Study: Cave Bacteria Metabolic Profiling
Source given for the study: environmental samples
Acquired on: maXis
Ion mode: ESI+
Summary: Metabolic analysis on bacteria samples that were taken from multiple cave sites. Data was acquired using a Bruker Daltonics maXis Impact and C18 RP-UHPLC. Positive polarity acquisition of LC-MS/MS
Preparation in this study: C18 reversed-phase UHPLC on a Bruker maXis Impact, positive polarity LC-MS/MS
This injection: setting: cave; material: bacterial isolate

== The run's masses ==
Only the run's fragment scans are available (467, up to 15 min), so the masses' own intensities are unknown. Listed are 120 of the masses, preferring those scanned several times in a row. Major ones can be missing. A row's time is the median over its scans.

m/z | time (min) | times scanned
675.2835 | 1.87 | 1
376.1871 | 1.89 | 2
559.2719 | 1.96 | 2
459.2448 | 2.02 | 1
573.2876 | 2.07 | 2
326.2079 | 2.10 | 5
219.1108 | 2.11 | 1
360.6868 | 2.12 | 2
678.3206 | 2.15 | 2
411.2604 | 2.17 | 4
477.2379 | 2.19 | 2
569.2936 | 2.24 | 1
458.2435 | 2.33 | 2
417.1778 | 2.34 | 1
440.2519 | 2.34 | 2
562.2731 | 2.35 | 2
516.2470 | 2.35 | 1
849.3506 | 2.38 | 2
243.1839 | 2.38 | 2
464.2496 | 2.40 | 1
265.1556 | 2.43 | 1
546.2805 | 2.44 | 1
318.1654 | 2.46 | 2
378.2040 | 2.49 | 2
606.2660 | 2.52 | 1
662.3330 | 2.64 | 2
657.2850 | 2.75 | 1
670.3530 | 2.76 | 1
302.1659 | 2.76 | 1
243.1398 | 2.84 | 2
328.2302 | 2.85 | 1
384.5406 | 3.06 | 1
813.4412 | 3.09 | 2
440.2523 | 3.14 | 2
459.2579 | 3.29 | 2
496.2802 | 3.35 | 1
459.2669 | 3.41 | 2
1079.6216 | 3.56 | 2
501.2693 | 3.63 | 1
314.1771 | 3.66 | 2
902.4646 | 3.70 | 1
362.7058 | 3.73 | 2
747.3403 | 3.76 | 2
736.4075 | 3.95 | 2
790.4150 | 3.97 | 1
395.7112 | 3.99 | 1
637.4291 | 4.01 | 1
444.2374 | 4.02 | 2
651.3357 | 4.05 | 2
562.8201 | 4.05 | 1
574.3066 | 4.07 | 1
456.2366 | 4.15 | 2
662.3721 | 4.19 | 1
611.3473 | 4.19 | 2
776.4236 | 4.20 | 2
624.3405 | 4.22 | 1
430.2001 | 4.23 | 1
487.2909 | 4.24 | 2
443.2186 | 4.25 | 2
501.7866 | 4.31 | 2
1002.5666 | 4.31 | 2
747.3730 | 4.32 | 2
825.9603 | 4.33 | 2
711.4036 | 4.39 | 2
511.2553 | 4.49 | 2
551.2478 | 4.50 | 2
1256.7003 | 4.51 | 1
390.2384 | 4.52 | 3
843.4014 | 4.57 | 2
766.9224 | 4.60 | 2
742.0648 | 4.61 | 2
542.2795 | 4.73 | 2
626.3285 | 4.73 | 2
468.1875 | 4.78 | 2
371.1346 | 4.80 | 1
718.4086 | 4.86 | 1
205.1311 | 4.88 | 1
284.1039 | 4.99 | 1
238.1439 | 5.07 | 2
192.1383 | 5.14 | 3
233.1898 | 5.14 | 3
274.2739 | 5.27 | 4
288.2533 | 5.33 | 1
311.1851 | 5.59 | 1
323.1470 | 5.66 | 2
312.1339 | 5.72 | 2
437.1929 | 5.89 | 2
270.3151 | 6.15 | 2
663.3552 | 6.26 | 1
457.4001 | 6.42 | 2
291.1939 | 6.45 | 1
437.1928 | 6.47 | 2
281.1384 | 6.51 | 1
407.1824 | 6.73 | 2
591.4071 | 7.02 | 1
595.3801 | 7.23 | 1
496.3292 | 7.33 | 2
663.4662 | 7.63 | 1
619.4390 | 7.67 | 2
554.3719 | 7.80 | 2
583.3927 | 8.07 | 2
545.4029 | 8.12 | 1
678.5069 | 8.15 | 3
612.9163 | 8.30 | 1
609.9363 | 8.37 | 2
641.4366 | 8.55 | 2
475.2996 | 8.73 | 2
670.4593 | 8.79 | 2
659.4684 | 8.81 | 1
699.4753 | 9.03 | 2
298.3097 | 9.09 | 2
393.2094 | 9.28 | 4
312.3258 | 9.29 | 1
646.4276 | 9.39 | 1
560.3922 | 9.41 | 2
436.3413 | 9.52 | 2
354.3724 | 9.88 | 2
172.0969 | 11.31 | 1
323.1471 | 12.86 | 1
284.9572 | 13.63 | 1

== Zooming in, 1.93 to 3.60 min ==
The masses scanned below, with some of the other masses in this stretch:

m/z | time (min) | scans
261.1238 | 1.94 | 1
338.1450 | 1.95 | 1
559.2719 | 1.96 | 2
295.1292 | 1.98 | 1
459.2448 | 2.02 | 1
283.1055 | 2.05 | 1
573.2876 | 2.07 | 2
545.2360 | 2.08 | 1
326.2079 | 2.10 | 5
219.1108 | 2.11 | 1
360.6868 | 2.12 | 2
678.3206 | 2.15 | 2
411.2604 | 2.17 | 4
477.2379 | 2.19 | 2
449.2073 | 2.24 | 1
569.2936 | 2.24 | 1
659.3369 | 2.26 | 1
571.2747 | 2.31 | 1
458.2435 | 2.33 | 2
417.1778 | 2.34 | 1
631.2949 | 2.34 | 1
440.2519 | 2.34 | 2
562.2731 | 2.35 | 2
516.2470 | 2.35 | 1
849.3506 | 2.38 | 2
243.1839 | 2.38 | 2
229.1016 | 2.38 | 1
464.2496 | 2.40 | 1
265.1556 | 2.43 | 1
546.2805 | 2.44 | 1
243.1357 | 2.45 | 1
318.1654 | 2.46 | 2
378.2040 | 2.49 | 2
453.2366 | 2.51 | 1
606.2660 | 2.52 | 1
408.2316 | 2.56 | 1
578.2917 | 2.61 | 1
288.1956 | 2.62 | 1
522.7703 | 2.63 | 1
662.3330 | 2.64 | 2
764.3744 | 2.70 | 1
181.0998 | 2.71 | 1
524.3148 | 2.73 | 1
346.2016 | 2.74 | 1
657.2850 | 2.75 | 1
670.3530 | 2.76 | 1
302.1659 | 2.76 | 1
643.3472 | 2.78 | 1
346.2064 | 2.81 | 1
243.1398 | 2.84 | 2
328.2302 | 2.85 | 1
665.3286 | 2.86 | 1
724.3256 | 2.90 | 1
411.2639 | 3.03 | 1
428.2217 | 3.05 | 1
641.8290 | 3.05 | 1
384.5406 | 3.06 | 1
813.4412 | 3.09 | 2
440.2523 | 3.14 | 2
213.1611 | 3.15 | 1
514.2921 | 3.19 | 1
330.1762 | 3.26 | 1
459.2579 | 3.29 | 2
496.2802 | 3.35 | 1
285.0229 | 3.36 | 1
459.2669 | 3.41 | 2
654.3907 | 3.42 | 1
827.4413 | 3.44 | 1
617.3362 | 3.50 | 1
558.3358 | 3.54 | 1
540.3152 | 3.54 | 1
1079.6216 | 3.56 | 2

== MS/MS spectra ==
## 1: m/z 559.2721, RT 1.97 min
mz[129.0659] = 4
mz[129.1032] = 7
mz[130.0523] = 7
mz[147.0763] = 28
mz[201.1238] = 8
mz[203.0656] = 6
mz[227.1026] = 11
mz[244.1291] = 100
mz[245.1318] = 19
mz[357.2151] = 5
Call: C23H39N6O10+; most likely C23H38N6O10 as [M+H]+. No structure assigned. Estimated probability 0.96. Class: Polypeptides.
Fragment ions:
  129.0659 = C5H9N2O2+
  129.1032 = C6H13N2O+
  147.0763 = C5H11N2O3+
  201.1238 = C9H17N2O3+
  244.1291 = C10H18N3O4+

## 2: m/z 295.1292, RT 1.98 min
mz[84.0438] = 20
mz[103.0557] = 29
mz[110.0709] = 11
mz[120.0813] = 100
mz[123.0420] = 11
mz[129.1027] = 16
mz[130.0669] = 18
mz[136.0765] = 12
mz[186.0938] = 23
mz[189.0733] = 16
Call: Tentatively Glutamylphenylalanine, NC(CCC(=O)NC(Cc1ccccc1)C(=O)O)C(=O)O (C14H18N2O5, [M+H]+). Estimated probability 0.61. Class: Carboxylic acids and derivatives.
Fragment ions:
  84.0438 = C4H6NO+
  103.0557 = C8H7+
  120.0813 = C8H10N+
  123.0420 = C2H7N2O4+
  129.1027 = C6H13N2O+
  130.0669 = C9H8N+
  136.0765 = C8H10NO+
Structure candidates for C14H18N2O5 [M+H]+, most likely first:
  Glutamylphenylalanine, NC(CCC(=O)NC(Cc1ccccc1)C(=O)O)C(=O)O: 0.61
  something else: 0.39

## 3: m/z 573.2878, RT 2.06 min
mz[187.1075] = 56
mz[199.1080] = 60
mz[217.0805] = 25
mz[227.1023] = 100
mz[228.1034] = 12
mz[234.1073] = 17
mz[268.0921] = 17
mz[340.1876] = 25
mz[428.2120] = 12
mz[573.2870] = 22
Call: C24H41N6O10+; most likely C24H40N6O10 as [M+H]+. No structure assigned. Estimated probability 0.90.
Fragment ions:
  187.1075 = C8H15N2O3+
  199.1080 = C9H15N2O3+
  234.1073 = C8H16N3O5+
  428.2120 = C18H30N5O7+
  573.2870 = C24H41N6O10+ (precursor)

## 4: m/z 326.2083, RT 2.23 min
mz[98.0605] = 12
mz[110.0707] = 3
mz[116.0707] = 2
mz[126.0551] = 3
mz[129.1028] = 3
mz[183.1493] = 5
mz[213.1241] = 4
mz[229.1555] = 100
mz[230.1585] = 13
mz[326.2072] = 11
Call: C16H28N3O4+; most likely C16H27N3O4 as [M+H]+. No structure assigned. Estimated probability 0.91.
Fragment ions:
  98.0605 = C5H8NO+
  183.1493 = C10H19N2O+
  213.1241 = C10H17N2O3+
  229.1555 = C11H21N2O3+ loss of C5H7NO
  326.2072 = C16H28N3O4+ (precursor)
Structure candidates for C16H27N3O4 [M+H]+, most likely first:
  Pro-Ile-Pro, CCC(C)C(NC(=O)C1CCCN1)C(=O)N1CCCC1C(=O)O: 0.20
  Pro-Pro-Ile, CCC(C)C(NC(=O)C1CCCN1C(=O)C1CCCN1)C(=O)O: 0.11
  Pro-Leu-Pro, CC(C)CC(NC(=O)C1CCCN1)C(=O)N1CCCC1C(=O)O: 0.08
  Pro-Pro-Leu, CC(C)CC(NC(=O)C1CCCN1C(=O)C1CCCN1)C(=O)O: 0.05
  something else: 0.56

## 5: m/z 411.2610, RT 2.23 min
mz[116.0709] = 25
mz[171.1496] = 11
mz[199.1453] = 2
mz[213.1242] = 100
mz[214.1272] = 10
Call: Likely CC(C)C(N)C(=O)NC(C(=O)N1CCCC1C(=O)N1CCCC1C(=O)O)C(C)C or a close isomer (C20H34N4O5, [M+H]+). Estimated probability 0.78. Class: Polypeptides.
Fragment ions:
  116.0709 = C5H10NO2+
  171.1496 = C9H19N2O+
  213.1242 = C10H17N2O3+

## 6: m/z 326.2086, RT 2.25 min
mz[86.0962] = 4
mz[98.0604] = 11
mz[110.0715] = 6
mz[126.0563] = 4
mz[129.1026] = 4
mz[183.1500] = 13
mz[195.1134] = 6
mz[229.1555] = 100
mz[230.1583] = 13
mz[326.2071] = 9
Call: C16H28N3O4+; most likely C16H27N3O4 as [M+H]+. No structure assigned. Estimated probability 0.93.
Fragment ions:
  86.0962 = C5H12N+
  98.0604 = C5H8NO+
  110.0715 = C5H8N3+
  126.0563 = C6H8NO2+
  183.1500 = C10H19N2O+
  195.1134 = C10H15N2O2+
  229.1555 = C11H21N2O3+ loss of C5H7NO
  326.2071 = C16H28N3O4+ (precursor)
Structure candidates for C16H27N3O4 [M+H]+, most likely first:
  Pro-Ile-Pro, CCC(C)C(NC(=O)C1CCCN1)C(=O)N1CCCC1C(=O)O: 0.20
  Pro-Pro-Ile, CCC(C)C(NC(=O)C1CCCN1C(=O)C1CCCN1)C(=O)O: 0.11
  Pro-Leu-Pro, CC(C)CC(NC(=O)C1CCCN1)C(=O)N1CCCC1C(=O)O: 0.08
  Pro-Pro-Leu, CC(C)CC(NC(=O)C1CCCN1C(=O)C1CCCN1)C(=O)O: 0.05
  something else: 0.56

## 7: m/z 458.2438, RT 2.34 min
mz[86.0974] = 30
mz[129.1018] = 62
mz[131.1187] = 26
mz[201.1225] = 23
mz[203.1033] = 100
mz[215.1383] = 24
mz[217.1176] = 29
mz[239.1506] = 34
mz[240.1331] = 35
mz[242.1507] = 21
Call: Small ions: 86.0974 C5H12N+. Formula: undetermined. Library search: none.

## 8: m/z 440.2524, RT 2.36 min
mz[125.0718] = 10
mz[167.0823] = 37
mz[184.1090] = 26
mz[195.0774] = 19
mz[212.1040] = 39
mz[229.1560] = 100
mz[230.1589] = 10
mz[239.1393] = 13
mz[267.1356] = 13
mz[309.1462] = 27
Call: C20H34N5O6+; most likely C20H33N5O6 as [M+H]+. No structure assigned. Estimated probability 0.96.
Fragment ions:
  125.0718 = C6H9N2O+
  167.0823 = C8H11N2O2+
  184.1090 = C8H14N3O2+
  195.0774 = C9H11N2O3+
  212.1040 = C9H14N3O3+
  229.1560 = C11H21N2O3+
  239.1393 = C12H19N2O3+
  309.1462 = C15H21N2O5+

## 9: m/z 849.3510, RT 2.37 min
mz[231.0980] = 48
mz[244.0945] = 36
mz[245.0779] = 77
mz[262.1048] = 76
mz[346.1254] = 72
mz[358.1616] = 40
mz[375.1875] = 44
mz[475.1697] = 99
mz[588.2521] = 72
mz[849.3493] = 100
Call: Ion formula probably C33H53N8O18+. Estimated probability 0.67.

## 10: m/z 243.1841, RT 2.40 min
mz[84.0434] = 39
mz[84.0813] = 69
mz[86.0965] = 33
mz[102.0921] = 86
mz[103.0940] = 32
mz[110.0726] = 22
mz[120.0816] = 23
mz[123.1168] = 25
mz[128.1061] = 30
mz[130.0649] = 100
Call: Small ions: 86.0965 C5H12N+, 84.0813 C5H10N+. Formula: undetermined. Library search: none.

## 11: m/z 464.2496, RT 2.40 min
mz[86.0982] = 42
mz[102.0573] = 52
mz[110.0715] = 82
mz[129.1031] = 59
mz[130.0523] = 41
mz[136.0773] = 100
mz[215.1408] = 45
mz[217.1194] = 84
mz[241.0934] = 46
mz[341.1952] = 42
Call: Small ions: 86.0982 C5H12N+. Formula: undetermined. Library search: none.

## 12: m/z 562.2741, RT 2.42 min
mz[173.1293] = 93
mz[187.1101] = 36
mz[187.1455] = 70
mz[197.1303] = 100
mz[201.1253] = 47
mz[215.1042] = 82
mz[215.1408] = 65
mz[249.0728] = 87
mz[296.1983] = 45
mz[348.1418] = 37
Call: C23H40N5O11+; most likely C23H39N5O11 as [M+H]+. No structure assigned. Estimated probability 0.97. Class: Carboxylic acids and derivatives.
Fragment ions:
  173.1293 = C8H17N2O2+
  187.1455 = C9H19N2O2+
  348.1418 = C13H22N3O8+

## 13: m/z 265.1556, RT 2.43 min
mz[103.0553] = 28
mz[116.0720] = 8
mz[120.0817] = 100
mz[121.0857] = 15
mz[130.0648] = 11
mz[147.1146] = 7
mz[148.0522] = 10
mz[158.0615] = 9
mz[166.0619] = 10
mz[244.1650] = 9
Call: C14H21N2O3+; most likely C14H20N2O3 as [M+H]+. No structure assigned. Estimated probability 0.87. Class: Carboxylic acids and derivatives.
Fragment ions:
  103.0553 = C8H7+
  116.0720 = C5H10NO2+
  120.0817 = C8H10N+
  130.0648 = C9H8N+
  147.1146 = C6H15N2O2+

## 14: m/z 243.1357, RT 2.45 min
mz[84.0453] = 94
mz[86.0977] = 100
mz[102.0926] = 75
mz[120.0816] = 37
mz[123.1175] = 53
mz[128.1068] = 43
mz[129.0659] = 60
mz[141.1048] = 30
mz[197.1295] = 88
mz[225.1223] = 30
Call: Ion formula probably C11H19N2O4+. Estimated probability 0.58. Class: Carboxylic acids and derivatives.
Fragment ions:
  84.0453 = C4H6NO+
  86.0977 = C5H12N+
  102.0926 = C5H12NO+
  120.0816 = C8H10N+
  123.1175 = C9H15+
  128.1068 = C7H14NO+
  129.0659 = C5H9N2O2+
  197.1295 = C10H17N2O2+ loss of CH2O2
  225.1223 = C11H17N2O3+ loss of H2O

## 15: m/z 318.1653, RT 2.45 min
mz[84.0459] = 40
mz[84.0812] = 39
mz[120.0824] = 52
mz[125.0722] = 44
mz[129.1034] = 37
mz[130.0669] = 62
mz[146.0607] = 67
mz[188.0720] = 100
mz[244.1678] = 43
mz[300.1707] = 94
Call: C13H24N3O6+; most likely C13H23N3O6 as [M+H]+. No structure assigned. A better scan would help confirm this. Estimated probability 0.71.
Fragment ions:
  84.0459 = C4H6NO+
  84.0812 = C5H10N+
  120.0824 = C8H10N+
  125.0722 = C6H9N2O+
  129.1034 = C6H13N2O+
  130.0669 = C9H8N+
  146.0607 = C9H8NO+
  188.0720 = C11H10NO2+
  244.1678 = C11H22N3O3+ loss of C2H2O3

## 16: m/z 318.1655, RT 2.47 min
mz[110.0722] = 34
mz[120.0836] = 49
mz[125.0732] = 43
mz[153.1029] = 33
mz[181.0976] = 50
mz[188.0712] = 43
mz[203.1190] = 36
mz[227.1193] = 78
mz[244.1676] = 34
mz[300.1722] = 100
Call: Ion formula probably C13H24N3O6+. Estimated probability 0.60.
Fragment ions:
  110.0722 = C5H8N3+
  153.1029 = C8H13N2O+
  181.0976 = C9H13N2O2+
  188.0712 = C11H10NO2+
  203.1190 = C12H15N2O+
  244.1676 = C11H22N3O3+ loss of C2H2O3

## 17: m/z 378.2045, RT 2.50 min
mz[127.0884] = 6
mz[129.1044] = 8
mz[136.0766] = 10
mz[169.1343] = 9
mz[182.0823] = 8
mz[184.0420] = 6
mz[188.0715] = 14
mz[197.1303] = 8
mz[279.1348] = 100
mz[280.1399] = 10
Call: C19H28N3O5+; most likely C19H27N3O5 as [M+H]+. No structure assigned. Estimated probability 0.94. Class: Carboxylic acids and derivatives.
Fragment ions:
  127.0884 = C6H11N2O+
  136.0766 = C8H10NO+
  169.1343 = C9H17N2O+
  182.0823 = C9H12NO3+
  188.0715 = C11H10NO2+
  279.1348 = C14H19N2O4+ loss of C5H9NO
Structure candidates for C19H27N3O5 [M+H]+, most likely first:
  Val-Pro-Tyr, CC(C)C(N)C(=O)N1CCCC1C(=O)NC(Cc1ccc(O)cc1)C(=O)O: 0.53
  something else: 0.47

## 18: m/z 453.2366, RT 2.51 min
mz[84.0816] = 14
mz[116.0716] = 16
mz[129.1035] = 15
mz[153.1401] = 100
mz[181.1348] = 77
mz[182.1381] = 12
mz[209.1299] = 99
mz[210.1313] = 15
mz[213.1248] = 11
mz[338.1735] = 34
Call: C21H33N4O7+; most likely C21H32N4O7 as [M+H]+. No structure assigned. Estimated probability 0.89. Class: Polypeptides.
Fragment ions:
  84.0816 = C5H10N+
  116.0716 = C5H10NO2+
  129.1035 = C6H13N2O+
  153.1401 = C9H17N2+
  181.1348 = C10H17N2O+
  209.1299 = C11H17N2O2+
  213.1248 = C10H17N2O3+
  338.1735 = C16H24N3O5+

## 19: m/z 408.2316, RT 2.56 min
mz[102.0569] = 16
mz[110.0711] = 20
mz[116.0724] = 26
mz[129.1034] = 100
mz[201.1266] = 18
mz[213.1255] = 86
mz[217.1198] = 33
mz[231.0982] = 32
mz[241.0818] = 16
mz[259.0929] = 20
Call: Small ions: 116.0724 C5H10NO2+, 102.0569 C4H8NO2+. Formula: undetermined. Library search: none.

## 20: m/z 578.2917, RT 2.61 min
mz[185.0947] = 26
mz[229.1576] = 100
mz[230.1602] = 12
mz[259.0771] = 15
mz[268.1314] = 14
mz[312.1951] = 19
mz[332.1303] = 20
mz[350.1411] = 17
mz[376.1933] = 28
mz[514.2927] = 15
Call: C24H44N5O9S+; most likely C24H43N5O9S as [M+H]+. No structure assigned. Estimated probability 0.87.
Fragment ions:
  229.1576 = C16H21O+

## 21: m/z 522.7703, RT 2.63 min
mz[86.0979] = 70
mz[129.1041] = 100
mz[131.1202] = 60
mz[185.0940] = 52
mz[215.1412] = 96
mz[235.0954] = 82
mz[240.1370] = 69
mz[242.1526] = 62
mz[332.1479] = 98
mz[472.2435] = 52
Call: Small ions: 129.1041 C6H13N2O+, 86.0979 C5H12N+. Formula: undetermined. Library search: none.

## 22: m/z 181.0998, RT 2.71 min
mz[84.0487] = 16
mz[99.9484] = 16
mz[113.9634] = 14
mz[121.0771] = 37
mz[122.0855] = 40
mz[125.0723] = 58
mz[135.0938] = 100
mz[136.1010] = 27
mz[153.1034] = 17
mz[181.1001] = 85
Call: Ion formula probably C6H17N2O2S+. Possibly formed in the source. Much of the strong signal is not assigned to this ion.

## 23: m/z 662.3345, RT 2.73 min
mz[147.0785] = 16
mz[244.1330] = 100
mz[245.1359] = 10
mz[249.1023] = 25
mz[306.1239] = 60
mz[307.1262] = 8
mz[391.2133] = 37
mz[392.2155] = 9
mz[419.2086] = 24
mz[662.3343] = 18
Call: C29H44N9O9+; most likely C29H43N9O9 as [M+H]+. No structure assigned. Estimated probability 0.99. Class: Polypeptides.
Fragment ions:
  249.1023 = C16H13N2O+
Structure candidates for C29H43N9O9 [M+H]+, most likely first:
  CC(C)CC(NC(=O)CNC(=O)C(Cc1cnc[nH]1)NC(=O)C1CCC(=O)N1)C(=O)N1CCCC1C(=O)NC(CCC(N)=O)C(=O)O (in silico): 0.12
  CCC(C)C(NC(=O)CNC(=O)C(Cc1cnc[nH]1)NC(=O)C1CCC(=O)N1)C(=O)N1CCCC1C(=O)NC(CCC(N)=O)C(=O)O (in silico): 0.09
  something else: 0.79

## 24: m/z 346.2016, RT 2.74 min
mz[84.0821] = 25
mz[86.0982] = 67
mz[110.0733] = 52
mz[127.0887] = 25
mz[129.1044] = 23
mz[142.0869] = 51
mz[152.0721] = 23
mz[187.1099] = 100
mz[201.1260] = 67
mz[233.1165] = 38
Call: C15H28N3O6+; most likely C15H27N3O6 as [M+H]+. No structure assigned. A better scan would help confirm this. Estimated probability 0.84.
Fragment ions:
  84.0821 = C5H10N+
  86.0982 = C5H12N+
  142.0869 = C7H12NO2+
  152.0721 = C8H10NO2+
  233.1165 = C14H17O3+
Structure candidates for C15H27N3O6 [M+H]+, most likely first:
  Val-Asp-Leu, CC(C)CC(NC(=O)C(CC(=O)O)NC(=O)C(N)C(C)C)C(=O)O: 0.05
  Val-Asp-Ile, CCC(C)C(NC(=O)C(CC(=O)O)NC(=O)C(N)C(C)C)C(=O)O: 0.03
  Asp-Leu-Val, CC(C)CC(NC(=O)C(N)CC(=O)O)C(=O)NC(C(=O)O)C(C)C: 0.03
  something else: 0.89

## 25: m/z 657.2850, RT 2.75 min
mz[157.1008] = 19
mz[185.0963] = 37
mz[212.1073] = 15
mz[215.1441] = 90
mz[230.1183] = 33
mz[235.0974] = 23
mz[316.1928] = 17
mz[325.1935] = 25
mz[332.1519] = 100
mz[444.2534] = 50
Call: C29H42N6NaO10+; most likely C29H42N6O10 as [M+Na]+. No structure assigned. Another ion of the same compound would help confirm this. Estimated probability 0.80.
Fragment ions:
  185.0963 = C13H13O+
  215.1441 = C15H19O+
  230.1183 = C14H16NO2+

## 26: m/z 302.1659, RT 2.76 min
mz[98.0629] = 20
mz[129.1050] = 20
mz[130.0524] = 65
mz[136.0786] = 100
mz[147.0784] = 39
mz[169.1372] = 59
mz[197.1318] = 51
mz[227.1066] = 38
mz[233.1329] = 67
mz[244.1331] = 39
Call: Formula: undetermined. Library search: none.

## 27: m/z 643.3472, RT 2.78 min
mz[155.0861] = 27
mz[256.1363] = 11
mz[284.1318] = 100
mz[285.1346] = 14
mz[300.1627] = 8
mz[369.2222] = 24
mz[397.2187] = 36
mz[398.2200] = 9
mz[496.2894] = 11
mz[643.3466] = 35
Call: Formula candidates: C31H51N2O12+ 0.34; C37H47N4O6+ 0.10. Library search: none.

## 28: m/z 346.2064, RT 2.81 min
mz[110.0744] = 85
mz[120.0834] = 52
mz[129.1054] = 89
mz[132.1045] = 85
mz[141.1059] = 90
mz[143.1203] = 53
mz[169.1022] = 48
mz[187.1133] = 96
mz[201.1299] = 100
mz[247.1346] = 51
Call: Formula: undetermined. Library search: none.

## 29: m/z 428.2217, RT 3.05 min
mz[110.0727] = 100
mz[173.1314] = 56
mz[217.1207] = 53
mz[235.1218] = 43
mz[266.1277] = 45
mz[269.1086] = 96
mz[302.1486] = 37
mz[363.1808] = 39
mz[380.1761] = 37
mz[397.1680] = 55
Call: Formula: undetermined. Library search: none.

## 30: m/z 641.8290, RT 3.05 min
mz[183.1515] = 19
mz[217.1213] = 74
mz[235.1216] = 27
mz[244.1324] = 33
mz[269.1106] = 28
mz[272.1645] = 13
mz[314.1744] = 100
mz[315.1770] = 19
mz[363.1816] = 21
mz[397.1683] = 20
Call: Formula: undetermined. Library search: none.

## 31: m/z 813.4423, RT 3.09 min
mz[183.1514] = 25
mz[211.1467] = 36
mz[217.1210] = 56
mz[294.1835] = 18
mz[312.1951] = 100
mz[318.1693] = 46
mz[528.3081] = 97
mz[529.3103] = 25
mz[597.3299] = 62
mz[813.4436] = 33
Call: C36H61N8O13+; most likely C36H60N8O13 as [M+H]+. No structure assigned. A better scan would help confirm this. Estimated probability 0.74.
Fragment ions:
  183.1514 = C10H19N2O+
  813.4436 = C36H61N8O13+ (precursor)

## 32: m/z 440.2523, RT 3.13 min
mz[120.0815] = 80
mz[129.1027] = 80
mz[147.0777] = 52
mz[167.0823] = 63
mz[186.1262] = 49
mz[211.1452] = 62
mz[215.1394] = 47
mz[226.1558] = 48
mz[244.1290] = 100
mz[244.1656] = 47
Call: C20H34N5O6+; most likely C20H33N5O6 as [M+H]+. No structure assigned. A better scan would help confirm this. Estimated probability 0.74.
Fragment ions:
  120.0815 = C8H10N+
  129.1027 = C6H13N2O+
  147.0777 = C5H11N2O3+
  167.0823 = C8H11N2O2+
  186.1262 = C13H16N+
  211.1452 = C11H19N2O2+
  215.1394 = C10H19N2O3+
  226.1558 = C11H20N3O2+
  244.1290 = C10H18N3O4+
  244.1656 = C11H22N3O3+
Structure candidates for C20H33N5O6 [M+H]+, most likely first:
  CCC(C)C(NC(=O)C1CCCN1C(=O)C1CCCN1C(=O)C(N)CC(N)=O)C(=O)O (in silico): 0.06
  CC(C)CC(NC(=O)C1CCCN1C(=O)C1CCCN1C(=O)C(N)CC(N)=O)C(=O)O (in silico): 0.04
  something else: 0.90

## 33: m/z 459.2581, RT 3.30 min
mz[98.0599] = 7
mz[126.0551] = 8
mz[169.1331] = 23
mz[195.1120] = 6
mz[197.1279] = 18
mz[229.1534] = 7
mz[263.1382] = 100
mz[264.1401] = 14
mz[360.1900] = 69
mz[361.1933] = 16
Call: C24H35N4O5+; most likely C24H34N4O5 as [M+H]+. No structure assigned. Estimated probability 1.00. Class: Polypeptides.
Fragment ions:
  98.0599 = C5H8NO+
  126.0551 = C6H8NO2+
  169.1331 = C9H17N2O+
  195.1120 = C10H15N2O2+
  197.1279 = C10H17N2O2+
  229.1534 = C11H21N2O3+
  360.1900 = C19H26N3O4+ loss of C5H9NO
Structure candidates for C24H34N4O5 [M+H]+, most likely first:
  CC(C)C(N)C(=O)N1CCCC1C(=O)N1CCCC1C(=O)NC(Cc1ccccc1)C(=O)O (in silico): 0.23
  something else: 0.77

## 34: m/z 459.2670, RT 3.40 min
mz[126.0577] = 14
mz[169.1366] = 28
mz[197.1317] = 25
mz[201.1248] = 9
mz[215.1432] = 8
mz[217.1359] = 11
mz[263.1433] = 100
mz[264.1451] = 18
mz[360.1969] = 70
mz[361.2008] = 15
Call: Ion formula probably C18H35N8O6+. The call may need more than this one scan. Estimated probability 0.55.
Fragment ions:
  201.1248 = C9H17N2O3+
  217.1359 = C13H17N2O+
  360.1969 = C13H26N7O5+ loss of C5H9NO

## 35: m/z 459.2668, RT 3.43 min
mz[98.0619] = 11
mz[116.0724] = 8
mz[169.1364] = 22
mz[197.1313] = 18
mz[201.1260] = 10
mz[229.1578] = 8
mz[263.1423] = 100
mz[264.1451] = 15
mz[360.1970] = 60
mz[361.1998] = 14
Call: Small ions: 116.0724 C5H10NO2+, 98.0619 C5H8NO+. Formula: undetermined. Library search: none.

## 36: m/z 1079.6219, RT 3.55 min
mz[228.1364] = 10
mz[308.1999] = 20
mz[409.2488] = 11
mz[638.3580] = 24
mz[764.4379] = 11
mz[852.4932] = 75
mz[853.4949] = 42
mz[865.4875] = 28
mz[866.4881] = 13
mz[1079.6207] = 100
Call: [M+H]+ of C49H82N12O15; a weak lead is CCC(C)C(NC(=O)C(N)CC(N)=O)C(=O)N1CCCC1C(=O)N1CCCC1C(=O)NC(CC(C)C)C(=O)NC(C(=O)NC(CCC(N)=O)C(=O)NC(C(=O)N1CCCC1C(=O)NC(C(=O)O)C(C)C)C(C)O)C(C)O or something close to it. Estimated probability 0.51. Class: Polypeptides.
Structure candidates for C49H82N12O15 [M+H]+, most likely first:
  CCC(C)C(NC(=O)C(N)CC(N)=O)C(=O)N1CCCC1C(=O)N1CCCC1C(=O)NC(CC(C)C)C(=O)NC(C(=O)NC(CCC(N)=O)C(=O)NC(C(=O)N1CCCC1C(=O)NC(C(=O)O)C(C)C)C(C)O)C(C)O: 0.34
  CC(C)CC(NC(=O)C1CCCN1C(=O)C1CCCN1C(=O)C(CC(C)C)NC(=O)C(N)CC(N)=O)C(=O)NC(C(=O)NC(CCC(N)=O)C(=O)NC(C(=O)N1CCCC1C(=O)NC(C(=O)O)C(C)C)C(C)O)C(C)O (in silico): 0.03
  something else: 0.63

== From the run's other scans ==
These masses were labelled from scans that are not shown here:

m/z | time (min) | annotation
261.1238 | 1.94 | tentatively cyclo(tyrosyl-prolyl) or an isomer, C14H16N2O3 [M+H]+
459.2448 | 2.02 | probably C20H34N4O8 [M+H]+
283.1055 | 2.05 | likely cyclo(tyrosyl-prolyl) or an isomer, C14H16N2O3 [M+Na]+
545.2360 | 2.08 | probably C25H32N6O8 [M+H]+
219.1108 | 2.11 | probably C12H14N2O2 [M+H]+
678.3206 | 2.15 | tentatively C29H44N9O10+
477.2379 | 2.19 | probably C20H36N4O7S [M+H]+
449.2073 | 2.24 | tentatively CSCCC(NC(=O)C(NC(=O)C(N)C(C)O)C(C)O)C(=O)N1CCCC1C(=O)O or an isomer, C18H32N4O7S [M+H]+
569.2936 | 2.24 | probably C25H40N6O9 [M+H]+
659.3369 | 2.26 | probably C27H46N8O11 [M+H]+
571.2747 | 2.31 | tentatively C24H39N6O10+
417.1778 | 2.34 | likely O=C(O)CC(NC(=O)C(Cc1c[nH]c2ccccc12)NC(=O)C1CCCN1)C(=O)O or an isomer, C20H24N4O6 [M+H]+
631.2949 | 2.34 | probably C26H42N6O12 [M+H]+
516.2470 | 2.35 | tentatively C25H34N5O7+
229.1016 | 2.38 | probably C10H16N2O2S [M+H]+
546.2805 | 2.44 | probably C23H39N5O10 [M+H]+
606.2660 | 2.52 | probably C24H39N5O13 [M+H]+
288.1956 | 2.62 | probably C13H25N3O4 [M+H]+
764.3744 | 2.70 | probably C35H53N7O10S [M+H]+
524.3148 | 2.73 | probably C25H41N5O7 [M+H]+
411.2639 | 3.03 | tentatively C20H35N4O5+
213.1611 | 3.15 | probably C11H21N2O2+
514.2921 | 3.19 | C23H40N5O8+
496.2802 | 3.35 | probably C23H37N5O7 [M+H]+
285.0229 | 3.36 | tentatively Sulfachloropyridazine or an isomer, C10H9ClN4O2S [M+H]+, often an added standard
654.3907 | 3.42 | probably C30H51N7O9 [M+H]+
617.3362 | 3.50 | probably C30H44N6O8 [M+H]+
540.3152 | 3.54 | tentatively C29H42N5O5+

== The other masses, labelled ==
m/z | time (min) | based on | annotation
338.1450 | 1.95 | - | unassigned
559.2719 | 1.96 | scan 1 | probably C23H38N6O10 [M+H]+
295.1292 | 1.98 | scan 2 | tentatively Glutamylphenylalanine, C14H18N2O5 [M+H]+
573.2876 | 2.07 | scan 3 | probably C24H40N6O10 [M+H]+
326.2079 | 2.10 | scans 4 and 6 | probably C16H27N3O4 [M+H]+
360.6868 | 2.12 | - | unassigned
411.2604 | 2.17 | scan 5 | likely CC(C)C(N)C(=O)NC(C(=O)N1CCCC1C(=O)N1CCCC1C(=O)O)C(C)C or an isomer, C20H34N4O5 [M+H]+
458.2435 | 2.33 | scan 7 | unassigned
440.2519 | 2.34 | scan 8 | probably C20H33N5O6 [M+H]+
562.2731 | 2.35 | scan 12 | probably C23H39N5O11 [M+H]+
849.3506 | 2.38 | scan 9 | tentatively C33H53N8O18+
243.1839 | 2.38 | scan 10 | unassigned
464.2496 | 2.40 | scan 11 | unassigned
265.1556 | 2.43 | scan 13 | probably C14H20N2O3 [M+H]+
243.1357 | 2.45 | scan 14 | tentatively C11H19N2O4+
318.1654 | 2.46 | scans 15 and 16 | probably C13H23N3O6 [M+H]+
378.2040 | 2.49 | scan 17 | probably C19H27N3O5 [M+H]+
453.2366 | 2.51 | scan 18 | probably C21H32N4O7 [M+H]+
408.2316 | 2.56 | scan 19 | unassigned
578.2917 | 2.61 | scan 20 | probably C24H43N5O9S [M+H]+
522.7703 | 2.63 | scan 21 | unassigned
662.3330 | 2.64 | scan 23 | probably C29H43N9O9 [M+H]+
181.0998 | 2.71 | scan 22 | tentatively C6H17N2O2S+ (the spectrum may be mixed)
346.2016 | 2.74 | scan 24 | probably C15H27N3O6 [M+H]+
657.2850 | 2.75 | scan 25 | probably C29H42N6O10 [M+Na]+
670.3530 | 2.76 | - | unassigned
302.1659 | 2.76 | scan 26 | unassigned
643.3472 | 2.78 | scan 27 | unassigned
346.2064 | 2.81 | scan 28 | unassigned
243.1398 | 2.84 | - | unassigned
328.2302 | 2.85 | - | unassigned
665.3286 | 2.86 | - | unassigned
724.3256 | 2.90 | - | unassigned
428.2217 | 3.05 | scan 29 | unassigned
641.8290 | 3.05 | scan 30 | unassigned
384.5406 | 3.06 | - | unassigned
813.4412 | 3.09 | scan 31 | probably C36H60N8O13 [M+H]+
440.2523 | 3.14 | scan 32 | probably C20H33N5O6 [M+H]+
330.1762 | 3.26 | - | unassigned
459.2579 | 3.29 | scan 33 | probably C24H34N4O5 [M+H]+
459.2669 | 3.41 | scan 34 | tentatively C18H35N8O6+
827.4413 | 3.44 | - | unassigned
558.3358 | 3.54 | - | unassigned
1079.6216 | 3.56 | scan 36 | tentatively CCC(C)C(NC(=O)C(N)CC(N)=O)C(=O)N1CCCC1C(=O)N1CCCC1C(=O)NC(CC(C)C)C(=O)NC(C(=O)NC(CCC(N)=O)C(=O)NC(C(=O)N1CCCC1C(=O)NC(C(=O)O)C(C)C)C(C)O)C(C)O or an isomer, C49H82N12O15 [M+H]+